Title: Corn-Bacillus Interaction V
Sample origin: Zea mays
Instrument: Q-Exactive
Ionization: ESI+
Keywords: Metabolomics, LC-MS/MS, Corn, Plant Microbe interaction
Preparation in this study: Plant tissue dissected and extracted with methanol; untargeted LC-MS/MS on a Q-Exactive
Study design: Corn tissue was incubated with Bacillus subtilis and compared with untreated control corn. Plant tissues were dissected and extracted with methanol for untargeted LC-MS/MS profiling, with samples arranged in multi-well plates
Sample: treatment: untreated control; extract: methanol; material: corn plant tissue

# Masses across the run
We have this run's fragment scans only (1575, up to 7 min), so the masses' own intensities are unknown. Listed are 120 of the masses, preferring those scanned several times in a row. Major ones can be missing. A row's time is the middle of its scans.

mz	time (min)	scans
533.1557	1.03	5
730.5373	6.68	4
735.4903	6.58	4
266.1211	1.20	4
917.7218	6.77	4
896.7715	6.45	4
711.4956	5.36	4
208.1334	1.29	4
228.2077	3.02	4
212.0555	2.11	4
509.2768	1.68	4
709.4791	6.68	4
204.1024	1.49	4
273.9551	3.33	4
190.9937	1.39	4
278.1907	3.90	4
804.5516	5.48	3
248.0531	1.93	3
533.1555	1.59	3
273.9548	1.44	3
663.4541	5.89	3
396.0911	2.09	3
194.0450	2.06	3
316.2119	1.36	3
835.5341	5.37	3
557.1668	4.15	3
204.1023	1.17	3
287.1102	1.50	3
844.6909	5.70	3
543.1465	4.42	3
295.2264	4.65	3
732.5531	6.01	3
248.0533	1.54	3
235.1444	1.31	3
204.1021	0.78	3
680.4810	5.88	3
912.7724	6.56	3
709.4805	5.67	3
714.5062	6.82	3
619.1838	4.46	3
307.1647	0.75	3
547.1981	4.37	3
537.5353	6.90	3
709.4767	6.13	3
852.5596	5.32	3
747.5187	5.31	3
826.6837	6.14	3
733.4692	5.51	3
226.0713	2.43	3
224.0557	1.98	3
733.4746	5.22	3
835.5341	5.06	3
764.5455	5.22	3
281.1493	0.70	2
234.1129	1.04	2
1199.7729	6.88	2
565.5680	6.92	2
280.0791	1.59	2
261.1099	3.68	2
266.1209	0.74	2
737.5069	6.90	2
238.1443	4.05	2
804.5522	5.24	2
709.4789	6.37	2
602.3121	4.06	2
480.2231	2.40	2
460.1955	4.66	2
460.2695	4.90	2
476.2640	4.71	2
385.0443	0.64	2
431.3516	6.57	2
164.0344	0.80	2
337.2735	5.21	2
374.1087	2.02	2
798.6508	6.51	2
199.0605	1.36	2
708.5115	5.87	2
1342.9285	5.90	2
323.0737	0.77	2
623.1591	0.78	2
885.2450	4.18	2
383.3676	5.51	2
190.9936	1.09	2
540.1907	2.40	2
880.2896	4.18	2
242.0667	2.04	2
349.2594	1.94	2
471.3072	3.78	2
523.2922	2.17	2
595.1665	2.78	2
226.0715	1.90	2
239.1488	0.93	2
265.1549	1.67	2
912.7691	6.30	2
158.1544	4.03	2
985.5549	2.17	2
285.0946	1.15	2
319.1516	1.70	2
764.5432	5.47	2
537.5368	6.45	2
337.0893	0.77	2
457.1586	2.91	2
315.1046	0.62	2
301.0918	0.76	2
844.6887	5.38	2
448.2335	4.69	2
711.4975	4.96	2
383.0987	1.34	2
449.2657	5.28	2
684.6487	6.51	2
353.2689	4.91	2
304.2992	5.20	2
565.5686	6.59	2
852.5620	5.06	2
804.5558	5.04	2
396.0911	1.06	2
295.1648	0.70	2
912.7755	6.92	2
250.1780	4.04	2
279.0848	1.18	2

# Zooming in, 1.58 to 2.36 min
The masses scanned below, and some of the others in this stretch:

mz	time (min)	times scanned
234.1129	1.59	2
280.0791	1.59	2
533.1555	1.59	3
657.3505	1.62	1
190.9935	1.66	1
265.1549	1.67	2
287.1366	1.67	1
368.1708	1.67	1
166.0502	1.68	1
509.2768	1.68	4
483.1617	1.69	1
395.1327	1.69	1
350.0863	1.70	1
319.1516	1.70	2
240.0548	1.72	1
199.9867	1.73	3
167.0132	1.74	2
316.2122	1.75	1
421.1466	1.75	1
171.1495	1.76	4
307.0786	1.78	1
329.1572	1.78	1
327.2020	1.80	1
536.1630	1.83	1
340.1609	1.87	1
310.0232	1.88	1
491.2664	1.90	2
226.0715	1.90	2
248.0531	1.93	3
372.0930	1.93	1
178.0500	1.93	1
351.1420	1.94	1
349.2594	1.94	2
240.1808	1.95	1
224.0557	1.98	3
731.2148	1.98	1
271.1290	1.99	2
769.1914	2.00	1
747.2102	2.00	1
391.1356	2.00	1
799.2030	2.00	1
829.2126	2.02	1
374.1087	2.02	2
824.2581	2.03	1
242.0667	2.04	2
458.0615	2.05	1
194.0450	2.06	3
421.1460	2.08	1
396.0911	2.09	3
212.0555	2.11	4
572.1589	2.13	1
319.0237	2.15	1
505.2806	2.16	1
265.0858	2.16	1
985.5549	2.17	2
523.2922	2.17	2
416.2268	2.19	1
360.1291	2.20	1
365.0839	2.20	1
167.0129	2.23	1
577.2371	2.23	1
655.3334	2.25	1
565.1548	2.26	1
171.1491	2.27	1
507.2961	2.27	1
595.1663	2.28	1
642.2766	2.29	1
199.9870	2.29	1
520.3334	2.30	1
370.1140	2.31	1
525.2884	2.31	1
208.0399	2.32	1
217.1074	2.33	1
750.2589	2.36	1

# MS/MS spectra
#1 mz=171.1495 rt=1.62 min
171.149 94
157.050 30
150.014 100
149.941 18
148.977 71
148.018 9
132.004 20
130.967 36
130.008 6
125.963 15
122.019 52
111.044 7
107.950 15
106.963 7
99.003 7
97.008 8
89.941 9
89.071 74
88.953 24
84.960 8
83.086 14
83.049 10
Ion formula probably C9H19N2O+. The call may need more than this one scan. Some main peaks are unassigned, so the spectrum may be mixed.

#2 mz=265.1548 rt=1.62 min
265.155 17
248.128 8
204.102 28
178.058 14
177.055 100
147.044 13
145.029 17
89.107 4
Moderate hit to Feruloylputrescine, COc1cc(C=CC(=O)NCCCCN)ccc1O; C14H20N2O3 as [M+H]+. The formula is firmer than the structure.
Fragment ions: m/z 89.107 C4H13N2+; m/z 145.029 C9H5O2+; m/z 147.044 C9H7O2+; m/z 177.055 C10H9O3+ (loss of C4H12N2); m/z 248.128 C14H18NO3+ (loss of NH3); m/z 265.155 C14H21N2O3+ precursor

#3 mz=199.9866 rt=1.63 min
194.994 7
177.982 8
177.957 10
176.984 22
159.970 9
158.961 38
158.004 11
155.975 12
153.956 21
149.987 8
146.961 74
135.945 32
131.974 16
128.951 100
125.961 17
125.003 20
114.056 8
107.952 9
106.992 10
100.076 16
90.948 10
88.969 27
Reads as inorganic or metal-containing ion.

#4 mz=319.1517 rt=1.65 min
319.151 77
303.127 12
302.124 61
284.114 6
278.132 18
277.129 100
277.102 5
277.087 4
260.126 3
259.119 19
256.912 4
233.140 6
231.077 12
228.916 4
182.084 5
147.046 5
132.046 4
Ion formula probably C14H19N6O3+.
Fragment ions: m/z 231.077 C12H11N2O3+ (loss of C2H8N4); m/z 233.140 C12H17N4O+ (loss of C2H2N2O2); m/z 259.119 C13H15N4O2+ (loss of CH4N2O); m/z 277.129 C13H17N4O3+ (loss of CH2N2); m/z 284.114 C14H14N5O2+ (loss of H2O + NH3); m/z 302.124 C14H16N5O3+ (loss of NH3); m/z 319.151 C14H19N6O3+ precursor

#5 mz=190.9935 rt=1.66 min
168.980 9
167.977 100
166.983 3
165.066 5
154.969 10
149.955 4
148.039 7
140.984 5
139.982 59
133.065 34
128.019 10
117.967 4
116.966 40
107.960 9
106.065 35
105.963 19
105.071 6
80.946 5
Reads as inorganic or metal-containing ion.

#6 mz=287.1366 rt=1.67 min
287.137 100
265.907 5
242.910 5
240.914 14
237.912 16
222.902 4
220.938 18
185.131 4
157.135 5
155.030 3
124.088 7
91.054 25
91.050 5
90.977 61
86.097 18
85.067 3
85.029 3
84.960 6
Comes out with scan 2, and the two masses fit one molecule, C14H20N2O3, as [M+H]+ there and [M+Na]+ here. So this ion is probably C14H20N2NaO3+.

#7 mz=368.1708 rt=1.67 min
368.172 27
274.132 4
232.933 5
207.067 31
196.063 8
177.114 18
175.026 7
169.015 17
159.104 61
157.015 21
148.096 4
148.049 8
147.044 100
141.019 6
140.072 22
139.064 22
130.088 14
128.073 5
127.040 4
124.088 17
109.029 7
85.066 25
Ion formula probably C18H26NO7+. This scan alone may not settle the call.
Fragment ions: m/z 85.066 C5H9O+; m/z 109.029 C6H5O2+; m/z 127.040 C6H7O3+; m/z 141.019 C6H5O4+; m/z 147.044 C9H7O2+; m/z 159.104 C11H13N+•; m/z 177.114 C11H15NO+•; m/z 207.067 C11H11O4+; m/z 368.172 C18H26NO7+ precursor

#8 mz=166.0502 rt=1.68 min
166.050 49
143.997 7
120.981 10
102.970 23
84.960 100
Likely calcium adduct ion: CaC2H12N3O3+.

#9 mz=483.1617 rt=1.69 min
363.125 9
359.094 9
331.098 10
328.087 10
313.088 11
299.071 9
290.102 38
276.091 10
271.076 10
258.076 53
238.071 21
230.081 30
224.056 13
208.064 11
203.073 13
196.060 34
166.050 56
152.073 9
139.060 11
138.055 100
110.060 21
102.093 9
Ion formula probably C21H27N2O11+.
Fragment ions: m/z 110.060 C6H8NO+; m/z 138.055 C7H8NO2+; m/z 166.050 C8H8NO3+; m/z 196.060 C9H10NO4+; m/z 203.073 C15H9N+•; m/z 208.064 C13H8N2O+•; m/z 224.056 C10H10NO5+; m/z 230.081 C13H12NO3+; m/z 238.071 C11H12NO5+; m/z 258.076 C14H12NO4+; m/z 276.091 C7H18NO10+; m/z 290.102 C15H16NO5+; m/z 299.071 C8H15N2O10+; m/z 313.088 C9H17N2O10+; m/z 328.087 C10H18NO11+; m/z 331.098 C9H19N2O11+

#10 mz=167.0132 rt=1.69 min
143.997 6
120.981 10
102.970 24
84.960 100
Reads as inorganic or metal-containing ion.

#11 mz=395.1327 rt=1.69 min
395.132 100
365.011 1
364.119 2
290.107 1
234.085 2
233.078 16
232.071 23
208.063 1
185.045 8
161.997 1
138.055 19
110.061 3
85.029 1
Likely Syringin, COc1cc(C=CCO)cc(OC)c1OC1OC(CO)C(O)C(O)C1O or a close isomer (C17H24O9, [M+Na]+). Class: Organooxygen compounds.
Fragment ions: m/z 85.029 C4H5O2+; m/z 185.045 C8H9O5+; m/z 232.071 C11H13NaO4+•; m/z 233.078 C11H14NaO4+; m/z 395.132 C17H24NaO9+ precursor

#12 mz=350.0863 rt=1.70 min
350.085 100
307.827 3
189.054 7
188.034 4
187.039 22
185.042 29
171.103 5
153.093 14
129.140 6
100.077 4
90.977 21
Ion C14H17NNaO8+, likely [M+Na]+ of C14H17NO8; structure open. This scan alone may not settle the call.
Possible structures for C14H17NO8 [M+Na]+ (probability): HBOA + O-Hex, O=C1Nc2ccccc2OC1OC1OC(CO)C(O)C(O)C1O 28%; O=C1Oc2ccccc2NC1OC1OC(CO)C(O)C(O)C1O 4%; none of these 68%
Fragment ions: m/z 171.103 C12H13N+•; m/z 185.042 C6H10NaO5+; m/z 187.039 C11H7O3+; m/z 188.034 C10H6NO3+; m/z 189.054 C11H9O3+; m/z 350.085 C14H17NNaO8+ precursor

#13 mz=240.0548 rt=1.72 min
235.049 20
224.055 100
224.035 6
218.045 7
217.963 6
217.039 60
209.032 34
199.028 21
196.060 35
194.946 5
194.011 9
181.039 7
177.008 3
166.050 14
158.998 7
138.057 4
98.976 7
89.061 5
Likely calcium adduct ion: CaC10H13N2ONa+.

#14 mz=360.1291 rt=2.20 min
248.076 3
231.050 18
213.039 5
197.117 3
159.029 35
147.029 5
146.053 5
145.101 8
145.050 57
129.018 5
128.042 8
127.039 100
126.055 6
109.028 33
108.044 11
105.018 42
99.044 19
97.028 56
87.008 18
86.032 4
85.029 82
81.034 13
Likely O=C(O)CC(=O)OCC1OC(Oc2ccccc2)C(O)C(O)C1O or a close isomer (C15H18O9, [M+NH4]+).
Fragment ions: m/z 81.034 C5H5O+; m/z 85.029 C4H5O2+; m/z 87.008 C3H3O3+; m/z 97.028 C5H5O2+; m/z 99.044 C5H7O2+; m/z 105.018 C3H5O4+; m/z 109.028 C6H5O2+; m/z 127.039 C6H7O3+; m/z 129.018 C5H5O4+; m/z 145.050 C6H9O4+; m/z 145.101 C11H13+; m/z 147.029 C5H7O5+; m/z 159.029 C6H7O5+; m/z 213.039 C9H9O6+; m/z 231.050 C9H11O7+

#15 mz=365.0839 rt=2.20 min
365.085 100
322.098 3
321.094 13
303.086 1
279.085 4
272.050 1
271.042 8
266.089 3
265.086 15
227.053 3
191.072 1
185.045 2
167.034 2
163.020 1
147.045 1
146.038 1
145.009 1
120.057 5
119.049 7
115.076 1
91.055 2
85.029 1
Appears at about the same time as scan 14, and the two masses fit one molecule, C15H18O9, as [M+NH4]+ there and [M+Na]+ here. That would make the ion C15H18NaO9+.
Fragment ions: m/z 85.029 C4H5O2+; m/z 91.055 C7H7+; m/z 115.076 C6H11O2+; m/z 119.049 C8H7O+; m/z 120.057 C8H8O+•; m/z 147.045 C9H7O2+; m/z 167.034 C8H7O4+; m/z 185.045 C8H9O5+; m/z 227.053 C8H12NaO6+; m/z 271.042 C9H12NaO8+ (loss of C6H6O); m/z 279.085 C12H16NaO6+ (loss of C3H2O3); m/z 321.094 C14H18NaO7+ (loss of CO2); m/z 365.085 C15H18NaO9+ precursor

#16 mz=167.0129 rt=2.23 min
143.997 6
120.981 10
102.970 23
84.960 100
Likely calcium adduct ion: CaC5H7N2O2+.

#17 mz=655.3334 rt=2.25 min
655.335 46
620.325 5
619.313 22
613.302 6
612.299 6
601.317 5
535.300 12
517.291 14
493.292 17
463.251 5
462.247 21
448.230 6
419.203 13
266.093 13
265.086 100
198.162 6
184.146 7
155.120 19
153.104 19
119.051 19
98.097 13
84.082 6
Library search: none. No formula scored well. Precursor loses 2 H2O to 619.313. By mass alone: 98.097 C6H12N+, 84.082 C5H10N+.

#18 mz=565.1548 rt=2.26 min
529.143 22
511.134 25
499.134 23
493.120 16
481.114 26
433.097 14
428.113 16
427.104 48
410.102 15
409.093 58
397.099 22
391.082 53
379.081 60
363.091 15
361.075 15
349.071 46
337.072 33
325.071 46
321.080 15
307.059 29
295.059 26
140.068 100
Composition C26H29O14+; not identified further. Some main peaks are unassigned, so the spectrum may be mixed.

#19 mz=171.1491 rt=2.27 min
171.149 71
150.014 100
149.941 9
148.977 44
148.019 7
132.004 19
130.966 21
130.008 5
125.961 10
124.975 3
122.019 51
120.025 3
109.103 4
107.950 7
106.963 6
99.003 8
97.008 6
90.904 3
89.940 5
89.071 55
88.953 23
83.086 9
Ion formula probably C9H19N2O+. Another ion of the same compound would help confirm this. Some main peaks are unassigned, so the spectrum may be mixed.

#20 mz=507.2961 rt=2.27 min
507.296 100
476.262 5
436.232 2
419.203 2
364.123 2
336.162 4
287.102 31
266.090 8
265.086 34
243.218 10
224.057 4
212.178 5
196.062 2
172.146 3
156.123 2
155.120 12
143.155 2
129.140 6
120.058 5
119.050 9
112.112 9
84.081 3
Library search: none. No formula scored well. By mass alone: 143.155 C8H19N2+, 112.112 C7H14N+, 84.081 C5H10N+.

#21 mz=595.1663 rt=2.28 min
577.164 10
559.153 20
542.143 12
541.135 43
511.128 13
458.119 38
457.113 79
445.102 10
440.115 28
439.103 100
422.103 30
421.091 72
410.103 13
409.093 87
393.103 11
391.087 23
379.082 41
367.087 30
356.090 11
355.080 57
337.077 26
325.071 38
Composition C27H31O15+; not identified further.
Fragment ions: m/z 325.071 C18H13O6+; m/z 337.077 C12H17O11+; m/z 355.080 C19H15O7+; m/z 356.090 C19H16O7+•; m/z 367.087 C13H19O12+; m/z 391.087 C15H19O12+; m/z 393.103 C15H21O12+; m/z 410.103 C22H18O8+•; m/z 440.115 C16H24O14+•; m/z 457.113 C23H21O10+; m/z 541.135 C27H25O12+ (loss of 3 H2O); m/z 542.143 C27H26O12+•

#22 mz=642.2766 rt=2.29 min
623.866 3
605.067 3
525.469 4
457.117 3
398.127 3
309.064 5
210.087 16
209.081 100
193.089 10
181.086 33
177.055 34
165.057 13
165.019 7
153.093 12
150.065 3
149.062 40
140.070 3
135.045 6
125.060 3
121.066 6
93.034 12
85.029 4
Ion C30H44NO14+, likely [M+NH4]+ of C30H40O14; structure open.
Fragment ions: m/z 85.029 C4H5O2+; m/z 93.034 C6H5O+; m/z 165.019 C8H5O4+; m/z 165.057 C12H7N+•; m/z 177.055 C10H9O3+; m/z 181.086 C10H13O3+; m/z 193.089 C14H11N+•; m/z 209.081 C11H13O4+

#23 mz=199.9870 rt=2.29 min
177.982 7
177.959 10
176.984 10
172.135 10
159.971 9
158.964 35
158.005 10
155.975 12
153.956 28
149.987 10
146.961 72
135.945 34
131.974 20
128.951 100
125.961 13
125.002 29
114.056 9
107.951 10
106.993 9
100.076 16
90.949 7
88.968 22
Reads as inorganic or metal-containing ion.

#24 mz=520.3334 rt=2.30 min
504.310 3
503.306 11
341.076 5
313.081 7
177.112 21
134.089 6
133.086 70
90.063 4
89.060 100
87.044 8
C22H46O12, seen as [M+NH4]+. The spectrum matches undecaethylene glycol, OCCOCCOCCOCCOCCOCCOCCOCCOCCOCCOCCO (MSI level 2).
Fragment ions: m/z 87.044 C4H7O2+; m/z 89.060 C4H9O2+; m/z 133.086 C6H13O3+; m/z 177.112 C8H17O4+; m/z 503.306 C22H47O12+ (loss of NH3)

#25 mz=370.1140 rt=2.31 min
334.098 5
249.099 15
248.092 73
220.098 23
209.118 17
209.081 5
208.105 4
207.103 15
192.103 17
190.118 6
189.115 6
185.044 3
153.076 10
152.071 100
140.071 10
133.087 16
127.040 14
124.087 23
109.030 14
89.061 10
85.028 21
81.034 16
Ion formula probably C16H20NO9+.
Fragment ions: m/z 81.034 C5H5O+; m/z 85.028 C4H5O2+; m/z 89.061 C4H9O2+; m/z 140.071 C7H10NO2+; m/z 152.071 C8H10NO2+; m/z 192.103 C11H14NO2+; m/z 207.103 C12H15O3+; m/z 209.081 C11H13O4+; m/z 209.118 C12H17O3+; m/z 220.098 C12H14NO3+; m/z 248.092 C13H14NO4+; m/z 249.099 C10H17O7+

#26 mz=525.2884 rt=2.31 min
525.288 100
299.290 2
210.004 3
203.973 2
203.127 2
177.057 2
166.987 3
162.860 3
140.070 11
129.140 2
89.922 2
Comes out with scan 24, and together they fit one molecule, C22H46O12, as [M+NH4]+ there and [M+Na]+ here. That would make the ion C22H46NaO12+.

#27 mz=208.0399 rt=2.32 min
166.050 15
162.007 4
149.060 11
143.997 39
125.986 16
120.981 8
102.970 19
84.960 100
Likely calcium adduct ion: CaC7H10N3O2+.

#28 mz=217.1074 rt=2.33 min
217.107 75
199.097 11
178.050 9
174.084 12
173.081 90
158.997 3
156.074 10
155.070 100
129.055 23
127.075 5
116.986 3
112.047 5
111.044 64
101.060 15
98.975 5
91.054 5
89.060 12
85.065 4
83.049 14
[M+H]+ of C10H16O5; best candidate, uncertain: Lactone G (AA-DEG), O=C1CCCCC(=O)OCCOCCO1.
Possible structures for C10H16O5 [M+H]+ (probability): Lactone G (AA-DEG), O=C1CCCCC(=O)OCCOCCO1 62%; none of these 38%
Fragment ions: m/z 83.049 C5H7O+; m/z 89.060 C4H9O2+; m/z 91.054 C7H7+; m/z 101.060 C5H9O2+; m/z 111.044 C6H7O2+; m/z 127.075 C7H11O2+ (loss of C3H6O3); m/z 129.055 C6H9O3+ (loss of C4H8O2); m/z 155.070 C8H11O3+ (loss of C2H6O2); m/z 173.081 C8H13O4+ (loss of C2H4O); m/z 199.097 C10H15O4+ (loss of H2O); m/z 217.107 C10H17O5+ precursor

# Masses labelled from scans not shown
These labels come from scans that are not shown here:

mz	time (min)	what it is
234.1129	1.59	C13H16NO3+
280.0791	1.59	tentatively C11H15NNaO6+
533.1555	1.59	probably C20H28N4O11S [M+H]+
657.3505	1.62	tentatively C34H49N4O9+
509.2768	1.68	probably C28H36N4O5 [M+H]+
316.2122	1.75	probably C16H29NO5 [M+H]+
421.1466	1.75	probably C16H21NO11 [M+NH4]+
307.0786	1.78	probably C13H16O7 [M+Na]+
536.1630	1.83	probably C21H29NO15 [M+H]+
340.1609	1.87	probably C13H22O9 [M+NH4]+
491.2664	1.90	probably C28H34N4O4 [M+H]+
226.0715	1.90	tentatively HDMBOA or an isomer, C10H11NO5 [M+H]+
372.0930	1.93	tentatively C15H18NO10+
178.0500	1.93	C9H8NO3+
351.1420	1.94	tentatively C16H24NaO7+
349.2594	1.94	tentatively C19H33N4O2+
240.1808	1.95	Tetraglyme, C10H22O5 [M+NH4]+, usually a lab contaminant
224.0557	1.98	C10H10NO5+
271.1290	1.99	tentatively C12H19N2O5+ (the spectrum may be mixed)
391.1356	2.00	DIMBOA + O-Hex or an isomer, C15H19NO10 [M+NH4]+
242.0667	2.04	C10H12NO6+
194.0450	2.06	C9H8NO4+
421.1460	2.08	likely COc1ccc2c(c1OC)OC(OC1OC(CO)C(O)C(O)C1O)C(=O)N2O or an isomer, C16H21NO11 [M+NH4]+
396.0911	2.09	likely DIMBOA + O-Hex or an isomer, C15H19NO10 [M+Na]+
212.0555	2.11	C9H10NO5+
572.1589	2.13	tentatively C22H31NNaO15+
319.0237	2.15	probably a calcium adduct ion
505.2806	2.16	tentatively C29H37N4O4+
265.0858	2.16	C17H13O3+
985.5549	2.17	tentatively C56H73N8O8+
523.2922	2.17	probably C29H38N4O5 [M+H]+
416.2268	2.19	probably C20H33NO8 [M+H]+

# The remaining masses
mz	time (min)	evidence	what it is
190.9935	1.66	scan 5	probably an inorganic or metal-containing ion
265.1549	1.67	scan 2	tentatively Feruloylputrescine or an isomer, C14H20N2O3 [M+H]+
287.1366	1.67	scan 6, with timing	probably [M+Na]+ of the molecule that gives 265.1549 (tentatively Feruloylputrescine or an isomer)
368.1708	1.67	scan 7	tentatively C18H26NO7+
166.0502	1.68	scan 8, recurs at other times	probably a calcium adduct ion (perhaps background, or a peak's tail)
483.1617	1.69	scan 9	tentatively C21H27N2O11+
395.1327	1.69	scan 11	likely Syringin or an isomer, C17H24O9 [M+Na]+
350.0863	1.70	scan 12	probably C14H17NO8 [M+Na]+
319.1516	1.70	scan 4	tentatively C14H19N6O3+
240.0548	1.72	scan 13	probably a calcium adduct ion
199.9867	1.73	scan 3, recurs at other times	probably an inorganic or metal-containing ion (perhaps background, or a peak's tail)
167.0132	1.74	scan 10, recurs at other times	probably an inorganic or metal-containing ion (perhaps background, or a peak's tail)
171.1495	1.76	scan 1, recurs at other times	tentatively C9H19N2O+ (the spectrum may be mixed) (perhaps background, or a peak's tail)
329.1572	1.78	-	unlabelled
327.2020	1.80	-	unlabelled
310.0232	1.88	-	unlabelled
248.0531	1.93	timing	probably [M+Na]+ of the molecule that gives 226.0715 (tentatively HDMBOA or an isomer)
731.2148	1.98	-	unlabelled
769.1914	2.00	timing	probably [2M+Na]+ of the molecule that gives 391.1356 (DIMBOA + O-Hex or an isomer)
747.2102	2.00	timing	probably [2M+H]+ of the molecule that gives 391.1356 (DIMBOA + O-Hex or an isomer)
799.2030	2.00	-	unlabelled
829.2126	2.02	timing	probably [2M+Na]+ of the molecule that gives 421.1460 (C16H21NO11)
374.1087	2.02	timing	probably [M+H]+ of the molecule that gives 391.1356 (DIMBOA + O-Hex or an isomer)
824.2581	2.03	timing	probably [2M+NH4]+ of the molecule that gives 421.1460 (C16H21NO11)
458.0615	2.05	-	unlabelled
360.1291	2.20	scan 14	likely O=C(O)CC(=O)OCC1OC(Oc2ccccc2)C(O)C(O)C1O or an isomer, C15H18O9 [M+NH4]+
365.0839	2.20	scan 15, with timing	probably [M+Na]+ of the molecule that gives 360.1291 (likely O=C(O)CC(=O)OCC1OC(Oc2ccccc2)C(O)C(O)C1O or an isomer)
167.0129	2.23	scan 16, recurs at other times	probably a calcium adduct ion (perhaps background, or a peak's tail)
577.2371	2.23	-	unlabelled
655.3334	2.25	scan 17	unlabelled
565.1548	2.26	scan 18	probably C26H29O14+ (the spectrum may be mixed)
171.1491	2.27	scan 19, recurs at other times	tentatively C9H19N2O+ (the spectrum may be mixed) (perhaps background, or a peak's tail)
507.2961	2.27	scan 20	unlabelled
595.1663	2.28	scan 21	C27H31O15+
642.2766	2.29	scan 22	probably C30H40O14 [M+NH4]+
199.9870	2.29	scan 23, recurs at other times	probably an inorganic or metal-containing ion (perhaps background, or a peak's tail)
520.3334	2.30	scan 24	putatively undecaethylene glycol, C22H46O12 [M+NH4]+, usually a lab contaminant
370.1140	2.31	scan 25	tentatively C16H20NO9+
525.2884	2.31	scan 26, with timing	probably [M+Na]+ of the molecule that gives 520.3334 (putatively undecaethylene glycol), usually a lab contaminant
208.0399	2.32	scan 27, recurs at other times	probably a calcium adduct ion (perhaps background, or a peak's tail)
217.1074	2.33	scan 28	tentatively Lactone G (AA-DEG), C10H16O5 [M+H]+, usually a lab contaminant
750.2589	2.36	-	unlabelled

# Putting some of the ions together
- At 1.67 min, 2 masses probably come from one molecule, tentatively Feruloylputrescine or an isomer (C14H20N2O3): 265.1549 [M+H]+ and 287.1366 [M+Na]+.
- At 1.90 min, 2 masses probably come from one molecule, tentatively HDMBOA or an isomer (C10H11NO5): 226.0715 [M+H]+ and 248.0531 [M+Na]+.
- At 2.00 min, 4 masses probably come from one molecule, DIMBOA + O-Hex or an isomer (C15H19NO10): 391.1356 [M+NH4]+, 374.1087 [M+H]+, 747.2102 [2M+H]+ and 769.1914 [2M+Na]+.
- At 2.08 min, 3 masses probably come from one molecule, likely COc1ccc2c(c1OC)OC(OC1OC(CO)C(O)C(O)C1O)C(=O)N2O or an isomer (C16H21NO11): 421.1460 [M+NH4]+, 829.2126 [2M+Na]+ and 824.2581 [2M+NH4]+.
- At 2.20 min, 2 masses probably come from one molecule, likely O=C(O)CC(=O)OCC1OC(Oc2ccccc2)C(O)C(O)C1O or an isomer (C15H18O9): 360.1291 [M+NH4]+ and 365.0839 [M+Na]+.
- At 2.30 min, 2 masses probably come from one molecule, putatively undecaethylene glycol (C22H46O12), usually a lab contaminant: 520.3334 [M+NH4]+ and 525.2884 [M+Na]+.